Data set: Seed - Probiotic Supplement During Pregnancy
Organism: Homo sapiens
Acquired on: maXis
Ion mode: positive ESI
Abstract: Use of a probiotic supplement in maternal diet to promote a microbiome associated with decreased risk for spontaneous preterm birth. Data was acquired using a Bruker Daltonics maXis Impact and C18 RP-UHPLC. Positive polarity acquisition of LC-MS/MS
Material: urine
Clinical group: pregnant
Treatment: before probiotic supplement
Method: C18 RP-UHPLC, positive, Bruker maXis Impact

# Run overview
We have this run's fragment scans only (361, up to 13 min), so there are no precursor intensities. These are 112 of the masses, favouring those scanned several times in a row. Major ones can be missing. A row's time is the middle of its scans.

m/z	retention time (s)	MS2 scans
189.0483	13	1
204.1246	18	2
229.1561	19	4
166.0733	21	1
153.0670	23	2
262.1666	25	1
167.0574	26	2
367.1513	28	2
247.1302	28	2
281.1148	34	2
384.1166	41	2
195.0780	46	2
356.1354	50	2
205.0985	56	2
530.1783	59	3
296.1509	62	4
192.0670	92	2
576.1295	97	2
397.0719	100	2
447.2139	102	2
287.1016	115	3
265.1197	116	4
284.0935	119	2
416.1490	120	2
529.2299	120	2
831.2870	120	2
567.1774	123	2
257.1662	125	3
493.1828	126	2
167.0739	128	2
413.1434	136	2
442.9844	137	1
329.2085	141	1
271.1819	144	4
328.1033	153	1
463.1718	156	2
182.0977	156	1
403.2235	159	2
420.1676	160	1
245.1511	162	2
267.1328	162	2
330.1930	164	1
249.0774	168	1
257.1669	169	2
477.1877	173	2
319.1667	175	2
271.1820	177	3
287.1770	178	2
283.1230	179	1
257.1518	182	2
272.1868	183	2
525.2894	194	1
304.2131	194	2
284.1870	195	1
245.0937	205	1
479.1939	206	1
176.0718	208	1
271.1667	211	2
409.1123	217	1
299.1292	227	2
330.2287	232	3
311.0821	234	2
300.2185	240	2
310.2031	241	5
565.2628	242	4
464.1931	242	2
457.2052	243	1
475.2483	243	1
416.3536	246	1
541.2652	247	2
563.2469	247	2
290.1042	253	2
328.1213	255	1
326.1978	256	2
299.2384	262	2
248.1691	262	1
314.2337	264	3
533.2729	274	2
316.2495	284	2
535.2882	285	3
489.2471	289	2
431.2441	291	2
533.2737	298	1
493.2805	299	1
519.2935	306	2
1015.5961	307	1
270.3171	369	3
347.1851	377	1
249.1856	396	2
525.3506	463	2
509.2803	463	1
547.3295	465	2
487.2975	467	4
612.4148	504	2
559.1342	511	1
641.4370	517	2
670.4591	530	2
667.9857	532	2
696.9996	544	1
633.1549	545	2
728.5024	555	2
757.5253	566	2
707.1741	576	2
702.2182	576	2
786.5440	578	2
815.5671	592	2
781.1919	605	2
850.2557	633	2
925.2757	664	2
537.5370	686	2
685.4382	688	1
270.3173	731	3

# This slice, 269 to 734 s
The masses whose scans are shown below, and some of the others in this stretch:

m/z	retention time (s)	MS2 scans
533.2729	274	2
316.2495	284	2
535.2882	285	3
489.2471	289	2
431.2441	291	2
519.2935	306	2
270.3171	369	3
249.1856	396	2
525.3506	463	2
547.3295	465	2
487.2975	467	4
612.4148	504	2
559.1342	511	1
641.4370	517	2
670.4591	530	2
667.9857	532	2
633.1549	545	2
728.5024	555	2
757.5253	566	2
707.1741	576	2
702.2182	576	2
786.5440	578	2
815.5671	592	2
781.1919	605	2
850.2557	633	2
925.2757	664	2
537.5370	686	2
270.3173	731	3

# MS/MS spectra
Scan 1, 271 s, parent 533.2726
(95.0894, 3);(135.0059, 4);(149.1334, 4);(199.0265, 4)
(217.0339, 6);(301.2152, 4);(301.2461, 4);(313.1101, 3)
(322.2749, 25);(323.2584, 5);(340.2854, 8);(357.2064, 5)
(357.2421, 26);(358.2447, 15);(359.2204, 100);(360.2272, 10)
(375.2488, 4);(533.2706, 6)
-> C27H42NaO9+; most likely C27H42O9 as [M+Na]+. No structure assigned. Class: Steroids and steroid derivatives. This scan alone may not settle the call.
Ranked candidates for C27H42O9 [M+Na]+: 17alpha-hydroxypregnanolone glucuronide, CC(=O)C1(O)CCC2C3CCC4CC(OC5OC(C(=O)O)C(O)C(O)C5O)CCC4(C)C3CCC21C, p=15% | CC12CCC(O)CC1CCC1C2CCC2(C)C(C(=O)COC3OC(C(=O)O)C(O)C(O)C3O)CCC12, p=5% | CC12CCC(OC3OC(C(=O)O)C(O)C(O)C3O)CC1CCC1C2CCC2(C)C(C(=O)CO)CCC12, p=3% | none of these, p=77%
Peaks: 217.0339 = C6H10NaO7+ | 357.2421 = C21H34NaO3+ loss of C6H8O6 | 359.2204 = C20H32NaO4+ loss of C7H10O5 | 533.2706 = C27H42NaO9+ (precursor)

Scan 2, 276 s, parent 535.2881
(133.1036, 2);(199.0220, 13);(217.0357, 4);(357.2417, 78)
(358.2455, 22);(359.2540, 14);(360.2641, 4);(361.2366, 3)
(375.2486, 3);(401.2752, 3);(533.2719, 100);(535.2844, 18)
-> Best ion formula, uncertain: C27H44NaO9+. This scan alone may not settle the call.

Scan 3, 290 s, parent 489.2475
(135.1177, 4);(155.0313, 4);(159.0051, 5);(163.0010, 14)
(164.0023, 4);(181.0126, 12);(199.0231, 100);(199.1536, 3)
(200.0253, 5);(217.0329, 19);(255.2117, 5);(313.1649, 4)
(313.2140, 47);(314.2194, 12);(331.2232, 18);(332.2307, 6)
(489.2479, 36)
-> Likely Androsterone glucuronide, CC12CCC3C(CCC4CC(OC5OC(C(=O)O)C(O)C(O)C5O)CCC43C)C1CCC2=O or a close isomer (C25H38O8, [M+Na]+). Class: Steroids and steroid derivatives.
Peaks: 163.0010 = C6H4NaO4+ | 181.0126 = C6H6NaO5+ | 199.0231 = C6H8NaO6+ | 217.0329 = C6H10NaO7+ | 255.2117 = C19H27+ | 313.2140 = C19H30NaO2+ loss of C6H8O6 | 489.2479 = C25H38NaO8+ (precursor)

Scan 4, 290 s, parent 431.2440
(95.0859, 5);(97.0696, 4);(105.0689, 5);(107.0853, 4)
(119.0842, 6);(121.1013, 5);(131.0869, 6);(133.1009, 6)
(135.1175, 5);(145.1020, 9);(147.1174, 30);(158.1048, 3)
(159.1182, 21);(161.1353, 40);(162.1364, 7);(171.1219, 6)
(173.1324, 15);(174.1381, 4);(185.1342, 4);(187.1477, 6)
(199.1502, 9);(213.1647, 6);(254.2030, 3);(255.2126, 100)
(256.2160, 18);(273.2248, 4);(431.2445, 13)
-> Likely Androsterone glucuronide, CC12CCC3C(CCC4CC(OC5OC(C(=O)O)C(O)C(O)C5O)CCC43C)C1CCC2=O or a close isomer (C25H38O8, [M+H-2H2O]+). Class: Steroids and steroid derivatives.
Peaks: 95.0859 = C7H11+ | 107.0853 = C8H11+ | 121.1013 = C9H13+ | 131.0869 = C10H11+ | 133.1009 = C10H13+ | 135.1175 = C10H15+ | 145.1020 = C11H13+ | 147.1174 = C11H15+ | 159.1182 = C12H15+ | 173.1324 = C13H17+ | 185.1342 = C14H17+ | 213.1647 = C16H21+ | 255.2126 = C19H27+ loss of C6H8O6 | 431.2445 = C25H35O6+ (precursor)

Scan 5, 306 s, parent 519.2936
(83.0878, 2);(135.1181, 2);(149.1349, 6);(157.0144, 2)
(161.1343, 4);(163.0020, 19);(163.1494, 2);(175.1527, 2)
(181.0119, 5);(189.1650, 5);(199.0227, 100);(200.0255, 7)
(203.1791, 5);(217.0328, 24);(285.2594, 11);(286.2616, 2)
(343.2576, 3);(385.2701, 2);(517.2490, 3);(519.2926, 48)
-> Likely Pregnanediol glucuronide, CC(O)C1CCC2C3CCC4CC(OC5OC(C(=O)O)C(O)C(O)C5O)CCC4(C)C3CCC12C or a close isomer (C27H44O8, [M+Na]+). Class: Steroids and steroid derivatives.
Peaks: 163.0020 = C6H4NaO4+ | 181.0119 = C6H6NaO5+ | 189.1650 = C14H21+ | 199.0227 = C6H8NaO6+ | 217.0328 = C6H10NaO7+ | 285.2594 = C21H33+ | 519.2926 = C27H44NaO8+ (precursor)

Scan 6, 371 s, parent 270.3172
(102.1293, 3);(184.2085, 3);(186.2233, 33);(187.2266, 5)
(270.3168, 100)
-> Ion formula C18H40N+; adduct and structure open. Class: Organonitrogen compounds. This scan alone may not settle the call.
Peaks: 186.2233 = C12H28N+ loss of C6H12 | 270.3168 = C18H40N+ (precursor)

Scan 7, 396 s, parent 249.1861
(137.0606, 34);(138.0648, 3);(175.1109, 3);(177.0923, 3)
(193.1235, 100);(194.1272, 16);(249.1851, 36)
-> Likely 3',5'-Bis(tert-butyl)-4'-hydroxyacetophenone, CC(=O)c1cc(C(C)(C)C)c(O)c(C(C)(C)C)c1 (C16H24O2, [M+H]+).
Ranked candidates for C16H24O2 [M+H]+: 3',5'-Bis(tert-butyl)-4'-hydroxyacetophenone, CC(=O)c1cc(C(C)(C)C)c(O)c(C(C)(C)C)c1, p=86% | 1-(3,5-dibutyl-4-hydroxyphenyl)ethanone, CCCCc1cc(C(C)=O)cc(CCCC)c1O, p=4% | none of these, p=10%
Peaks: 137.0606 = C8H9O2+ loss of C8H16 | 193.1235 = C12H17O2+ from *c1cc(C(C)=O)cc(C(C)(C)C)c1O | 249.1851 = C16H25O2+ (precursor)

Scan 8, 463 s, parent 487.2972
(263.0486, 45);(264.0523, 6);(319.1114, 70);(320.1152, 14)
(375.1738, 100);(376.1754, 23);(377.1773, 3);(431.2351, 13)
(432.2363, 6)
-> Tentatively CC(C)(C)c1cc2c(c(C(C)(C)C)c1)OP(=O)(O)Oc1c(cc(C(C)(C)C)cc1C(C)(C)C)C2 (C29H43O4P, [M+H]+). Class: Organic phosphoric acids and derivatives.
Ranked candidates for C29H43O4P [M+H]+: CC(C)(C)c1cc2c(c(C(C)(C)C)c1)OP(=O)(O)Oc1c(cc(C(C)(C)C)cc1C(C)(C)C)C2, p=53% | CC(C)(C)c1ccc2c(C(C)(C)C)c1Cc1c(C(C)(C)C)ccc(c1C(C)(C)C)OP(=O)(O)O2, p=4% | COP1(=O)Oc2c(cc(C(C)(C)C)cc2C(C)(C)C)-c2cc(C(C)(C)C)cc(C(C)(C)C)c2O1, p=4% | CC(C)(C)c1cc2c(c(C(C)(C)C)c1)Cc1c(cc(C(C)(C)C)cc1C(C)(C)C)OP(=O)(O)O2, p=4% | none of these, p=35%
Peaks: 263.0486 = C13H12O4P+ | 319.1114 = C17H20O4P+ loss of C12H24 | 375.1738 = C21H28O4P+ loss of C8H16 | 431.2351 = C25H36O4P+ loss of C4H8

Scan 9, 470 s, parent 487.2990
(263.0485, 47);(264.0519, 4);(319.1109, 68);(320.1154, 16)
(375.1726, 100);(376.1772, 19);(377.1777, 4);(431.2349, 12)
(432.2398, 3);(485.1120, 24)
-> Tentatively CC(C)(C)c1cc2c(c(C(C)(C)C)c1)OP(=O)(O)Oc1c(cc(C(C)(C)C)cc1C(C)(C)C)C2 (C29H43O4P, [M+H]+). Class: Organic phosphoric acids and derivatives.
Ranked candidates for C29H43O4P [M+H]+: CC(C)(C)c1cc2c(c(C(C)(C)C)c1)OP(=O)(O)Oc1c(cc(C(C)(C)C)cc1C(C)(C)C)C2, p=58% | none of these, p=42%
Peaks: 263.0485 = C13H12O4P+ | 319.1109 = C17H20O4P+ loss of C12H24 | 375.1726 = C21H28O4P+ loss of C8H16 | 431.2349 = C25H36O4P+ loss of C4H8

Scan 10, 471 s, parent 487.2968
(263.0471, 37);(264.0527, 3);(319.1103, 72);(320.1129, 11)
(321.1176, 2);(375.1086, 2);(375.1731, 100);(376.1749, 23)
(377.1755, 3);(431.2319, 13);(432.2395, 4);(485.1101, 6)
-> Tentatively CC(C)(C)c1cc2c(c(C(C)(C)C)c1)OP(=O)(O)Oc1c(cc(C(C)(C)C)cc1C(C)(C)C)C2 (C29H43O4P, [M+H]+). Class: Organic phosphoric acids and derivatives.
Ranked candidates for C29H43O4P [M+H]+: CC(C)(C)c1cc2c(c(C(C)(C)C)c1)OP(=O)(O)Oc1c(cc(C(C)(C)C)cc1C(C)(C)C)C2, p=58% | none of these, p=42%
Peaks: 263.0471 = C13H12O4P+ | 319.1103 = C17H20O4P+ loss of C12H24 | 375.1731 = C21H28O4P+ loss of C8H16

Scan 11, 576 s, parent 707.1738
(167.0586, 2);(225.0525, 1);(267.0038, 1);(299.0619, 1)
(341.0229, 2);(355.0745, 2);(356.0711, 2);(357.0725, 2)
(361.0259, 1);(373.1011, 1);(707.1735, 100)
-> Likely siloxane background ion. This scan alone may not settle the call.

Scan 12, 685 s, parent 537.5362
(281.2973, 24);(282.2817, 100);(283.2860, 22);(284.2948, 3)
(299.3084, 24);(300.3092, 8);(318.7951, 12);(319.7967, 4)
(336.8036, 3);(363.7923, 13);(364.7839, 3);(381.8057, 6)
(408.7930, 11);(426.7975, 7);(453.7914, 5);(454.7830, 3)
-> [M+H]+ of C34H68N2O2; a weak lead is N-[2-(hexadecanoylamino)ethyl]hexadecanamide, CCCCCCCCCCCCCCCC(=O)NCCNC(=O)CCCCCCCCCCCCCCC or something close to it. Class: Fatty Acyls.
Peaks: 281.2973 = C18H37N2+ | 282.2817 = C18H36NO+ | 299.3084 = C18H39N2O+

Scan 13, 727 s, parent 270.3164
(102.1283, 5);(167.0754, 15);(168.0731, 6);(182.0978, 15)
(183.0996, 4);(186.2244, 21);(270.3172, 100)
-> Best ion formula, uncertain: C18H40N+.

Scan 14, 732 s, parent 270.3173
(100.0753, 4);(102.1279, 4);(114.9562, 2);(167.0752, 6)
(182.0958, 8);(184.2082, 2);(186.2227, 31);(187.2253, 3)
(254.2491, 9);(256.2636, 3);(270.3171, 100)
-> Best ion formula, uncertain: C18H40N+. Class: Organonitrogen compounds.
Peaks: 102.1279 = C6H16N+ loss of C12H24 | 186.2227 = C12H28N+ loss of C6H12 | 270.3171 = C18H40N+ (precursor)

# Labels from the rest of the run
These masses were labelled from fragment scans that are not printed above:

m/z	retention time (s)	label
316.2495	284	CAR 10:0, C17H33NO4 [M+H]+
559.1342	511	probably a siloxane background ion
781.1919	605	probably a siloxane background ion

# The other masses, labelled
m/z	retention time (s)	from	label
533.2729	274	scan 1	probably C27H42O9 [M+Na]+
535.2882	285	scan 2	tentatively C27H44NaO9+
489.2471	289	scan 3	likely Androsterone glucuronide or an isomer, C25H38O8 [M+Na]+
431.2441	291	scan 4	likely Androsterone glucuronide or an isomer, C25H38O8 [M+H-2H2O]+
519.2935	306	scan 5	likely Pregnanediol glucuronide or an isomer, C27H44O8 [M+Na]+
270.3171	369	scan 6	probably C18H40N+
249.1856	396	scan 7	likely 3',5'-Bis(tert-butyl)-4'-hydroxyacetophenone, C16H24O2 [M+H]+, usually a lab contaminant
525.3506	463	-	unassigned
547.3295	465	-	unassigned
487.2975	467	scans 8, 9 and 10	tentatively CC(C)(C)c1cc2c(c(C(C)(C)C)c1)OP(=O)(O)Oc1c(cc(C(C)(C)C)cc1C(C)(C)C)C2, C29H43O4P [M+H]+, usually a lab contaminant
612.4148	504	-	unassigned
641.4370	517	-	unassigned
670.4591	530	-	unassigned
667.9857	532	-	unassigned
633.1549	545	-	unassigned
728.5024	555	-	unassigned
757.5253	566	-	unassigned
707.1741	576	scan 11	probably a siloxane background ion
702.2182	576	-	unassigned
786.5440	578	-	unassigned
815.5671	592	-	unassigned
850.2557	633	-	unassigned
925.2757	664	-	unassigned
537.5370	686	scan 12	tentatively N-[2-(hexadecanoylamino)ethyl]hexadecanamide or an isomer, C34H68N2O2 [M+H]+, usually a lab contaminant
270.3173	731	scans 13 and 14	tentatively C18H40N+